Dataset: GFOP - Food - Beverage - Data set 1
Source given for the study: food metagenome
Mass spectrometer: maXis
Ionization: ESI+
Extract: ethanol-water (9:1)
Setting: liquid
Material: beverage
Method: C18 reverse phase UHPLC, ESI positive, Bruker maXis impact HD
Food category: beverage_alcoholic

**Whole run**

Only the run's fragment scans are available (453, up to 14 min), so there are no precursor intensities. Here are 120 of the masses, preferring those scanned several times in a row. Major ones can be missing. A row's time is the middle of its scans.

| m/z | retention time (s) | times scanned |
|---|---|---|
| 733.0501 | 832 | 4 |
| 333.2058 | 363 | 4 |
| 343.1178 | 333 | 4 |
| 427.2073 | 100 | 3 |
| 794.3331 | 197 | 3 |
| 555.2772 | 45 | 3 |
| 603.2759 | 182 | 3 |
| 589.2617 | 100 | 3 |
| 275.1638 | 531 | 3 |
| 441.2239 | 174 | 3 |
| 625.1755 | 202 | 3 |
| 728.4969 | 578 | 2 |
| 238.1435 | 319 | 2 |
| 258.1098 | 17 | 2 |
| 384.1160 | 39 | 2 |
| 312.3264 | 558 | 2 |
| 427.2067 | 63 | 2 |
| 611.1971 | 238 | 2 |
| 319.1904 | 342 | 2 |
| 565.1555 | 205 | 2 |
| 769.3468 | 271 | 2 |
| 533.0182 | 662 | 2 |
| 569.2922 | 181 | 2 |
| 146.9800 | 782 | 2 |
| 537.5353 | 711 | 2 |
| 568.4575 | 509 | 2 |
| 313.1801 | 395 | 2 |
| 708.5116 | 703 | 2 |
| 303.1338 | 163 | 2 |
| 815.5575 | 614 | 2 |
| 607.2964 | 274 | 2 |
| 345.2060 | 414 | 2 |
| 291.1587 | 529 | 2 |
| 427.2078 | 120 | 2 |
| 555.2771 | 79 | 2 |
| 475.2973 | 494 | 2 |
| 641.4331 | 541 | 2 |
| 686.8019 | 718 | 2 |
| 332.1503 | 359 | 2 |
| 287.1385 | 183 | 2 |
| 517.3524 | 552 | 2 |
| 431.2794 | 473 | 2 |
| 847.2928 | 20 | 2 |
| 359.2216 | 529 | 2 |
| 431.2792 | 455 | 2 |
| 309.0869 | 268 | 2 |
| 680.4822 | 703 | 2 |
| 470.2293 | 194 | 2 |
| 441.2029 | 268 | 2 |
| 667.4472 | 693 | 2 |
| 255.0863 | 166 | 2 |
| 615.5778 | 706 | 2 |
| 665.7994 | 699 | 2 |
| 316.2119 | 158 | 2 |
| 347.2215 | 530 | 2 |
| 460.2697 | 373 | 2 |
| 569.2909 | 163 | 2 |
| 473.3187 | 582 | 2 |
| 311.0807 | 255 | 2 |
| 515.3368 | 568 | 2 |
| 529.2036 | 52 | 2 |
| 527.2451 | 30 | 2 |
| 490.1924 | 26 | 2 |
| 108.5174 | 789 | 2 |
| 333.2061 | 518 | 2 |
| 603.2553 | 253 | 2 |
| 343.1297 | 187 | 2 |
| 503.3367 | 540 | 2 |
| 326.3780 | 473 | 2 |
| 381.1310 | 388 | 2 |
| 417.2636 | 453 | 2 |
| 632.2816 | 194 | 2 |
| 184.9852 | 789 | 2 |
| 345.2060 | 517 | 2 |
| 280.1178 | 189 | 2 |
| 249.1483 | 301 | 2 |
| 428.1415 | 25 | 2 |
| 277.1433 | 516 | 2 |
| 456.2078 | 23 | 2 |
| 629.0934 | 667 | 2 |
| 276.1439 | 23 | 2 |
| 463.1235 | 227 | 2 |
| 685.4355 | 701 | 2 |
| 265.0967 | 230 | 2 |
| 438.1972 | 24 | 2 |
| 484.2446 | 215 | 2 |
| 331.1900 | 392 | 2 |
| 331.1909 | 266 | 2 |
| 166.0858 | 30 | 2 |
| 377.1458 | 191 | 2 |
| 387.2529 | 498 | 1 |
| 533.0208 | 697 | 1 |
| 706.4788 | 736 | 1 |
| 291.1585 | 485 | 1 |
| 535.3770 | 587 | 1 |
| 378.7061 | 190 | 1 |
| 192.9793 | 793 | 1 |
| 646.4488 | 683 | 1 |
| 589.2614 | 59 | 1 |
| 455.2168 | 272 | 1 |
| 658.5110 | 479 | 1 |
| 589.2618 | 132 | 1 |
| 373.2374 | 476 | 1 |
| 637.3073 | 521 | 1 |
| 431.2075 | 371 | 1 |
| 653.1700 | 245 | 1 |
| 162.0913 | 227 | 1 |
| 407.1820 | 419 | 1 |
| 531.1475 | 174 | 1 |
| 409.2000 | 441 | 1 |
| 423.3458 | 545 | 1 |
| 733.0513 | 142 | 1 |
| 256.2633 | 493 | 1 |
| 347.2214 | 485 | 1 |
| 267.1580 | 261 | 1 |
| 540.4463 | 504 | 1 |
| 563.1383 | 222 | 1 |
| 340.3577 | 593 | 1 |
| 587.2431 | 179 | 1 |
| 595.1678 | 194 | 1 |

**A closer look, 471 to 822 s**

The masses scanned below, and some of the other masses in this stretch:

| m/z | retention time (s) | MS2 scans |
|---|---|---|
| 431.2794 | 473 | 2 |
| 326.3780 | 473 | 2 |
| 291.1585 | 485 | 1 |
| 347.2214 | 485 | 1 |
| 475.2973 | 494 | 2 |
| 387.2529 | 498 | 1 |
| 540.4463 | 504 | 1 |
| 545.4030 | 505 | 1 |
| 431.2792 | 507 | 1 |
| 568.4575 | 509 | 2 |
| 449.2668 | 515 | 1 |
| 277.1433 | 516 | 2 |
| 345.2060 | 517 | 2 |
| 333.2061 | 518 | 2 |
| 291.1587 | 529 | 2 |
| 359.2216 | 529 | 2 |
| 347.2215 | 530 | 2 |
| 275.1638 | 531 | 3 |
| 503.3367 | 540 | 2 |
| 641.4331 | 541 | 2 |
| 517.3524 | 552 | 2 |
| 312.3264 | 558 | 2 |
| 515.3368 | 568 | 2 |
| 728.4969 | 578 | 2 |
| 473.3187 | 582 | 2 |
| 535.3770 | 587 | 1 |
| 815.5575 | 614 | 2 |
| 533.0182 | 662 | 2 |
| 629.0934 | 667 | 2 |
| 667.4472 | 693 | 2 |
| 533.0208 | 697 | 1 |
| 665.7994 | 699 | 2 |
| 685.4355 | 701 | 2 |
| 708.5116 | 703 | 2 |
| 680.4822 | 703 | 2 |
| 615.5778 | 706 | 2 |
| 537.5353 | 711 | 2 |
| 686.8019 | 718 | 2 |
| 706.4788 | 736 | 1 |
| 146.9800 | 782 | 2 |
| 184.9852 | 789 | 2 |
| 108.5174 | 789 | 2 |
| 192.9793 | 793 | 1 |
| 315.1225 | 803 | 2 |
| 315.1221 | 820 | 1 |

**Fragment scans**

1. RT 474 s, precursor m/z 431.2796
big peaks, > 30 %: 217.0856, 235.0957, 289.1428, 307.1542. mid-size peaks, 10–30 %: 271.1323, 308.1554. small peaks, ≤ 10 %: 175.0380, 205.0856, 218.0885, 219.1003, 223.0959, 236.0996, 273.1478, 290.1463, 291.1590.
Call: Level 3: related to the [M+H]+ ion of a known compound, CCC(C)C(=O)C1C(=O)C(C)=C2OC(C(C)(O)CCC=C(C)C)CC2(CC=C(C)C)C1=O, with -CH2 (-14.0157 Da). 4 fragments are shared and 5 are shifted. Likely C26H38O5, observed as [M+H]+. Treat the relationship as a lead only.
Peak assignments:
- 217.0856 C13H13O3+
- 223.0959 C12H15O4+
- 235.0957 C13H15O4+ (loss of C13H24O)
- 273.1478 C17H21O3+ (loss of C9H18O2)
- 289.1428 C17H21O4+ (loss of C9H18O)
- 307.1542 C17H23O5+ (loss of C9H16)

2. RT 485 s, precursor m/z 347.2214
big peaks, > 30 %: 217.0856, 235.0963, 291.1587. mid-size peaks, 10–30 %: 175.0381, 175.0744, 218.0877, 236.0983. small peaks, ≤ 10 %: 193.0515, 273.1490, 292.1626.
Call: Tentatively Deoxyhumulone, CC(C)=CCc1c(O)c(CC=C(C)C)c(O)c(C(=O)CC(C)C)c1O or a related isomer (C21H30O4, [M+H]+). Estimated probability 0.51.
Candidates for C21H30O4 [M+H]+, with the chance of each:
- Deoxyhumulone, CC(C)=CCc1c(O)c(CC=C(C)C)c(O)c(C(=O)CC(C)C)c1O 26%
- deoxyadlupulone, CCC(C)C(=O)c1c(O)c(CC=C(C)C)c(O)c(CC=C(C)C)c1O 13%
- something else 61%
Peak assignments:
- 175.0381 C10H7O3+ (loss of C11H24O)
- 175.0744 C11H11O2+ (loss of C10H20O2)
- 217.0856 C13H13O3+ (loss of C8H18O)
- 235.0963 C13H15O4+ (loss of C8H16)
- 273.1490 C17H21O3+ (loss of C4H10O)
- 291.1587 C17H23O4+ (loss of C4H8)

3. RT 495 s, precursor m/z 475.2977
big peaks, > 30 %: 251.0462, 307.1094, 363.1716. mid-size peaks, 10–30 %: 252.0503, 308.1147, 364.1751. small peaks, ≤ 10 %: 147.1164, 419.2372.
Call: Ion C28H44O4P+, likely [M+H]+ of C28H43O4P; structure open. Estimated probability 0.90.
Peak assignments:
- 147.1164 C11H15+
- 251.0462 C12H12O4P+
- 307.1094 C16H20O4P+ (loss of C12H24)
- 363.1716 C20H28O4P+ (loss of C8H16)

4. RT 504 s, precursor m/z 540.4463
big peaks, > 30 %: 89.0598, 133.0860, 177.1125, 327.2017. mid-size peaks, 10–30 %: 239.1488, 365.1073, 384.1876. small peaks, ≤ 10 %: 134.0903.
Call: Tentatively CCCCCCCCCCCCCCOCCOCCOCCOCCOCCOCCOCCO or a related isomer (C28H58O8, [M+NH4]+). Estimated probability 0.58.
Peak assignments:
- 239.1488 C10H23O6+
- 327.2017 C14H31O8+

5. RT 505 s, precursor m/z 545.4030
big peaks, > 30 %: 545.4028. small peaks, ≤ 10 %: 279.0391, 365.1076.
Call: Comes out with scan 4, and together they fit one molecule, C28H58O8, as [M+NH4]+ there and [M+Na]+ here. So this ion is probably C28H58NaO8+.

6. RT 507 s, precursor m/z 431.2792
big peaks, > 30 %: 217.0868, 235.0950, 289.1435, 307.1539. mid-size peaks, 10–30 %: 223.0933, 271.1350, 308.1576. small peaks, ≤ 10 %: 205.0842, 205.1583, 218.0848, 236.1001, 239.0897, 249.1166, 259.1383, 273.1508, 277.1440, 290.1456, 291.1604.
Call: Ion C26H39O5+, likely [M+H]+ of C26H38O5; structure open. A better scan would help confirm this. Estimated probability 0.92.
Peak assignments:
- 205.1583 C14H21O+
- 235.0950 C13H15O4+ (loss of C13H24O)
- 239.0897 C12H15O5+ (loss of C14H24)
- 277.1440 C16H21O4+ (loss of C10H18O)
- 289.1435 C17H21O4+ (loss of C9H18O)
- 307.1539 C17H23O5+ (loss of C9H16)

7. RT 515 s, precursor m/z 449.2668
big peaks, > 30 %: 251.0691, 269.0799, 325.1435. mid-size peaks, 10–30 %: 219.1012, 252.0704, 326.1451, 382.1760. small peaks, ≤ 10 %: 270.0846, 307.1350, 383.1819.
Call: Best ion formula, uncertain: C27H38NaO4+. This ion alone may not settle the call.

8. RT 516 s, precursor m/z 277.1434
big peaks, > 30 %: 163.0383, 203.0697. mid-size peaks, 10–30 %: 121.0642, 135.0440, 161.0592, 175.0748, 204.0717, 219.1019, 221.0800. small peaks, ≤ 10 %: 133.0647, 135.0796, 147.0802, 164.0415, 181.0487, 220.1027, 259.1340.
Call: The ion is C16H21O4+. Estimated probability 1.00.
Peak assignments:
- 121.0642 C8H9O+ (loss of C8H12O3)
- 133.0647 C9H9O+ (loss of C7H12O3)
- 135.0440 C8H7O2+ (loss of C8H14O2)
- 135.0796 C9H11O+ (loss of C7H10O3)
- 147.0802 C10H11O+ (loss of C6H10O3)
- 161.0592 C10H9O2+ (loss of C6H12O2)
- 163.0383 C9H7O3+ (loss of C7H14O)
- 175.0748 C11H11O2+ (loss of C5H10O2)
- 181.0487 C9H9O4+ (loss of C7H12)
- 203.0697 C12H11O3+ (loss of C4H10O)
- 219.1019 C13H15O3+ (loss of C3H6O)
- 221.0800 C12H13O4+ (loss of C4H8)

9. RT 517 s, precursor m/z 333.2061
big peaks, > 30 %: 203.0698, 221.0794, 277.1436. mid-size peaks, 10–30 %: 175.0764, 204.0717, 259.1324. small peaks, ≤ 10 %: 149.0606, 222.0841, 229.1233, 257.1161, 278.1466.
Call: Ranked ion formulas (unconfirmed): C20H29O4+ 0.78. The first would be C20H28O4 as [M+H]+. If C20H29O4+: fragment formulas: 277.1436 C16H21O4+, 259.1324 C16H19O3+, 221.0794 C12H13O4+, 203.0698 C12H11O3+. Neutral losses: C4H8 to 277.1436.

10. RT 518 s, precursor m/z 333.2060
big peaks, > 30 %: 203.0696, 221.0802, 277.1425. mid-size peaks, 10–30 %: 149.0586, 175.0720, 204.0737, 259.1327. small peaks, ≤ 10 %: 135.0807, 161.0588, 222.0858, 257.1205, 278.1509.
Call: Ion C20H29O4+, likely [M+H]+ of C20H28O4; structure open. Estimated probability 0.92.
Candidates for C20H28O4 [M+H]+, with the chance of each:
- 4-Deoxycohumulone, CC(C)=CCc1c(O)c(CC=C(C)C)c(O)c(C(=O)C(C)C)c1O 50%
- something else 50%
Peak assignments:
- 135.0807 C9H11O+ (loss of C11H18O3)
- 149.0586 C9H9O2+ (loss of C11H20O2)
- 161.0588 C10H9O2+ (loss of C10H20O2)
- 203.0696 C12H11O3+ (loss of C8H18O)
- 221.0802 C12H13O4+ (loss of C8H16)
- 259.1327 C16H19O3+ (loss of C4H10O)
- 277.1425 C16H21O4+ (loss of C4H8)

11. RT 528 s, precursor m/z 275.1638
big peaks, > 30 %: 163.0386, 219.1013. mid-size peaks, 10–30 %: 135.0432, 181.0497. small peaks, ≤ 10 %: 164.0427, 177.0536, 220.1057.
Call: The ion is C17H23O3+. Estimated probability 1.00.
Peak assignments:
- 135.0432 C8H7O2+ (loss of C9H16O)
- 163.0386 C9H7O3+ (loss of C8H16)
- 177.0536 C10H9O3+ (loss of C7H14)
- 219.1013 C13H15O3+ (loss of C4H8)

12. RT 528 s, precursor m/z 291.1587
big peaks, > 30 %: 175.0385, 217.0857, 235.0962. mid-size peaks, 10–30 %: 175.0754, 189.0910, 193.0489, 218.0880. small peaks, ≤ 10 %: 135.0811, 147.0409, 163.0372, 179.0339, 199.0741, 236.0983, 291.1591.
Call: The ion is C17H23O4+. Estimated probability 1.00.
Peak assignments:
- 175.0385 C10H7O3+ (loss of C7H16O)
- 175.0754 C11H11O2+ (loss of C6H12O2)
- 179.0339 C9H7O4+ (loss of C8H16)
- 189.0910 C12H13O2+ (loss of C5H10O2)
- 193.0489 C10H9O4+ (loss of C7H14)
- 217.0857 C13H13O3+ (loss of C4H10O)
- 235.0962 C13H15O4+ (loss of C4H8)
- 291.1591 C17H23O4+ precursor

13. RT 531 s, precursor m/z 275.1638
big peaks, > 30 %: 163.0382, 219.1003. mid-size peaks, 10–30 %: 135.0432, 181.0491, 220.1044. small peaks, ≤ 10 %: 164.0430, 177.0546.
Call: Best ion formula, uncertain: C17H23O3+. Estimated probability 0.80.
Candidates for C17H22O3 [M+H]+, with the chance of each:
- Nervogenic acid, CC(C)=CCc1cc(C(=O)O)cc(CC=C(C)C)c1O 21%
- something else 79%
Peak assignments:
- 135.0432 C8H7O2+ (loss of C9H16O)
- 163.0382 C9H7O3+ (loss of C8H16)
- 177.0546 C10H9O3+ (loss of C7H14)
- 219.1003 C13H15O3+ (loss of C4H8)

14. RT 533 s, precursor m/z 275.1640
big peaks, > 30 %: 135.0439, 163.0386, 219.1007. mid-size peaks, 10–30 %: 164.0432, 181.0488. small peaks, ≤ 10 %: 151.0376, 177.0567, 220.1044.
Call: Ion C17H23O3+, likely [M+H]+ of C17H22O3; structure open. Estimated probability 0.93.
Candidates for C17H22O3 [M+H]+, with the chance of each:
- Nervogenic acid, CC(C)=CCc1cc(C(=O)O)cc(CC=C(C)C)c1O 24%
- 3,4-dihydroxy-2,5-bis(3-methylbut-2-enyl)benzaldehyde, CC(C)=CCc1cc(C=O)c(CC=C(C)C)c(O)c1O 5%
- 2,4-dihydroxy-3,5-bis(3-methylbut-2-enyl)benzaldehyde, CC(C)=CCc1cc(C=O)c(O)c(CC=C(C)C)c1O (in silico) 4%
- something else 67%
Peak assignments:
- 135.0439 C8H7O2+ (loss of C9H16O)
- 151.0376 C8H7O3+ (loss of C9H16)
- 163.0386 C9H7O3+ (loss of C8H16)
- 219.1007 C13H15O3+ (loss of C4H8)

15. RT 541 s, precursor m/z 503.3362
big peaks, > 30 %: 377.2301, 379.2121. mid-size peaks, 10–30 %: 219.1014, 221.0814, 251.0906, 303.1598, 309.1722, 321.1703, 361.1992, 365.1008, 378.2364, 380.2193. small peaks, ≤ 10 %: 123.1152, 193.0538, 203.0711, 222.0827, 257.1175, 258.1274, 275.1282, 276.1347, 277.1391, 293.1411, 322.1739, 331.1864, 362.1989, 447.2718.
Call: Ion C30H47O6+, likely [M+H]+ of C30H46O6; structure open. Estimated probability 0.91.
Peak assignments:
- 219.1014 C13H15O3+
- 251.0906 C13H15O5+
- 257.1175 C16H17O3+
- 275.1282 C16H19O4+
- 361.1992 C21H29O5+ (loss of C9H18O)
- 377.2301 C22H33O5+ (loss of C8H14O)
- 379.2121 C21H31O6+ (loss of C9H16)
- 380.2193 C21H32O6+•
- 447.2718 C26H39O6+ (loss of C4H8)

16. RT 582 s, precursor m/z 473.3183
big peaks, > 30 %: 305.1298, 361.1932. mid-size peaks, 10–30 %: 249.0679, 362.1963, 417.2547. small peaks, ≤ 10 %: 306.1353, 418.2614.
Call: Ion C29H46O3P+, likely [M+H]+ of C29H45O3P; structure open. Estimated probability 0.94.
Candidates for C29H45O3P [M+H]+, with the chance of each:
- CC(C)(C)c1ccc(OP(C)(=O)Oc2ccc(C(C)(C)C)cc2C(C)(C)C)c(C(C)(C)C)c1 25%
- bis(2,4-ditert-butylphenyl) methyl phosphite, COP(Oc1ccc(C(C)(C)C)cc1C(C)(C)C)Oc1ccc(C(C)(C)C)cc1C(C)(C)C 14%
- Cc1cc(C(C)(C)C)c(OP(O)Oc2ccc(C(C)(C)C)cc2C(C)(C)C)c(C(C)(C)C)c1 11%
- something else 50%
Peak assignments:
- 249.0679 C13H14O3P+
- 305.1298 C17H22O3P+ (loss of C12H24)
- 361.1932 C21H30O3P+ (loss of C8H16)
- 417.2547 C25H38O3P+ (loss of C4H8)

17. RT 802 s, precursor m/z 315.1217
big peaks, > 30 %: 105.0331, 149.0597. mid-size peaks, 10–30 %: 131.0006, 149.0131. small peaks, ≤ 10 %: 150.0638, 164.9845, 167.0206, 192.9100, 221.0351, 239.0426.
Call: Diethylene glycol dibenzoate, O=C(OCCOCCOC(=O)c1ccccc1)c1ccccc1 or a close isomer (C18H18O5, [M+H]+). Estimated probability 0.94.
Candidates for C18H18O5 [M+H]+, with the chance of each:
- Diethylene glycol dibenzoate, O=C(OCCOCCOC(=O)c1ccccc1)c1ccccc1 41%
- something else 59%
Peak assignments:
- 105.0331 C7H5O+
- 149.0597 C9H9O2+ (loss of C9H10O3)

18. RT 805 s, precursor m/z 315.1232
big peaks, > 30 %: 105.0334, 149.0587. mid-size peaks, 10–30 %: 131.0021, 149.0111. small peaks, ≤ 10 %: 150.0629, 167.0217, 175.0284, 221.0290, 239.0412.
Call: Diethylene glycol dibenzoate, O=C(OCCOCCOC(=O)c1ccccc1)c1ccccc1 or a close isomer (C18H18O5, [M+H]+). Estimated probability 0.94.
Candidates for C18H18O5 [M+H]+, with the chance of each:
- Diethylene glycol dibenzoate, O=C(OCCOCCOC(=O)c1ccccc1)c1ccccc1 41%
- something else 59%
Peak assignments:
- 105.0334 C7H5O+
- 149.0587 C9H9O2+ (loss of C9H10O3)

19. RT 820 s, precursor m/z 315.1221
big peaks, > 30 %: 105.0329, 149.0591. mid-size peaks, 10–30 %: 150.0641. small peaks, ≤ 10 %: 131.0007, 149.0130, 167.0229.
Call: Diethylene glycol dibenzoate, O=C(OCCOCCOC(=O)c1ccccc1)c1ccccc1 or a close isomer (C18H18O5, [M+H]+). Estimated probability 0.94.
Candidates for C18H18O5 [M+H]+, with the chance of each:
- Diethylene glycol dibenzoate, O=C(OCCOCCOC(=O)c1ccccc1)c1ccccc1 41%
- something else 59%
Peak assignments:
- 105.0329 C7H5O+
- 149.0591 C9H9O2+ (loss of C9H10O3)

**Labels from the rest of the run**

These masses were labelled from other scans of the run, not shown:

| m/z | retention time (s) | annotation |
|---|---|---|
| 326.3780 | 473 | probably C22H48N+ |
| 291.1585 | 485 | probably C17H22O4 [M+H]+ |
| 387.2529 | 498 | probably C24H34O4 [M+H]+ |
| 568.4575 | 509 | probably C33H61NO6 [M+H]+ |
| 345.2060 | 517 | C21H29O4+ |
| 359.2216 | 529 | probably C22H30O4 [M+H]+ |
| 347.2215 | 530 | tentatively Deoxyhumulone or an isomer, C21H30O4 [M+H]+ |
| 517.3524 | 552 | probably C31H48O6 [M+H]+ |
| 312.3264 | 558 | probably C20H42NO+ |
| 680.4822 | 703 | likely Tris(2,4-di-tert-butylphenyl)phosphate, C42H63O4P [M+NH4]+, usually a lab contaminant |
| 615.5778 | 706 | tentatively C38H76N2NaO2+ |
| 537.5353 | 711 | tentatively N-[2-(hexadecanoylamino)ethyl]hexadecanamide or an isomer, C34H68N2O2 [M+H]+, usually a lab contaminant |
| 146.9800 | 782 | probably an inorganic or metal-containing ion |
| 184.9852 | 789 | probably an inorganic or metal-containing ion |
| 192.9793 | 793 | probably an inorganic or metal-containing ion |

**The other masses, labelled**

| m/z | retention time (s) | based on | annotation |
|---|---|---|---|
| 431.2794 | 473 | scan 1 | probably C26H38O5 [M+H]+ |
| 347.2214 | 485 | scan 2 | tentatively Deoxyhumulone or an isomer, C21H30O4 [M+H]+ |
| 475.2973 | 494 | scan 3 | probably C28H43O4P [M+H]+ |
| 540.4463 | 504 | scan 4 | tentatively CCCCCCCCCCCCCCOCCOCCOCCOCCOCCOCCOCCO or an isomer, C28H58O8 [M+NH4]+, usually a lab contaminant |
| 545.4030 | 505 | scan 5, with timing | probably [M+Na]+ of the molecule that gives 540.4463 (tentatively CCCCCCCCCCCCCCOCCOCCOCCOCCOCCOCCOCCO or an isomer), usually a lab contaminant |
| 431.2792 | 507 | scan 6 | probably C26H38O5 [M+H]+ |
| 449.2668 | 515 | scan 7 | tentatively C27H38NaO4+ |
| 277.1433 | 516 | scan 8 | C16H21O4+ |
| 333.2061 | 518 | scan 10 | probably C20H28O4 [M+H]+ |
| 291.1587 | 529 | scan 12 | C17H23O4+ |
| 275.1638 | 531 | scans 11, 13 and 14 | probably C17H22O3 [M+H]+ |
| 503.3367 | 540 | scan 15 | probably C30H46O6 [M+H]+ |
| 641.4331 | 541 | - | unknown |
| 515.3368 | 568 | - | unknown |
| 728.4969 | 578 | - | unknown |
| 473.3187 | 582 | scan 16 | probably C29H45O3P [M+H]+ |
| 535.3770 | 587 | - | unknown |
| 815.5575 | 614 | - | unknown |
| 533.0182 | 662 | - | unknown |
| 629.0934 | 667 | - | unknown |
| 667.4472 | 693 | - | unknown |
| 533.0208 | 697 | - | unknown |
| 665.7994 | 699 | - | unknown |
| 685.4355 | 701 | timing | probably [M+Na]+ of the molecule that gives 680.4822 (likely Tris(2,4-di-tert-butylphenyl)phosphate), usually a lab contaminant |
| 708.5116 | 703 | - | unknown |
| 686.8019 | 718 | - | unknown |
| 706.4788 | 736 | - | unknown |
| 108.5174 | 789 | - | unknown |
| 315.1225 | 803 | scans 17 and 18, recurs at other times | Diethylene glycol dibenzoate or an isomer, C18H18O5 [M+H]+, usually a lab contaminant (perhaps background, or a peak's tail) |
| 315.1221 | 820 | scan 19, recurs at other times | Diethylene glycol dibenzoate or an isomer, C18H18O5 [M+H]+, usually a lab contaminant (perhaps background, or a peak's tail) |

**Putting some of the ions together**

- At 504 s, 2 masses probably come from one molecule, tentatively CCCCCCCCCCCCCCOCCOCCOCCOCCOCCOCCOCCO or an isomer (C28H58O8), usually a lab contaminant: 540.4463 [M+NH4]+ and 545.4030 [M+Na]+.
- At 703 s, 2 masses probably come from one molecule, likely Tris(2,4-di-tert-butylphenyl)phosphate (C42H63O4P), usually a lab contaminant: 680.4822 [M+NH4]+ and 685.4355 [M+Na]+.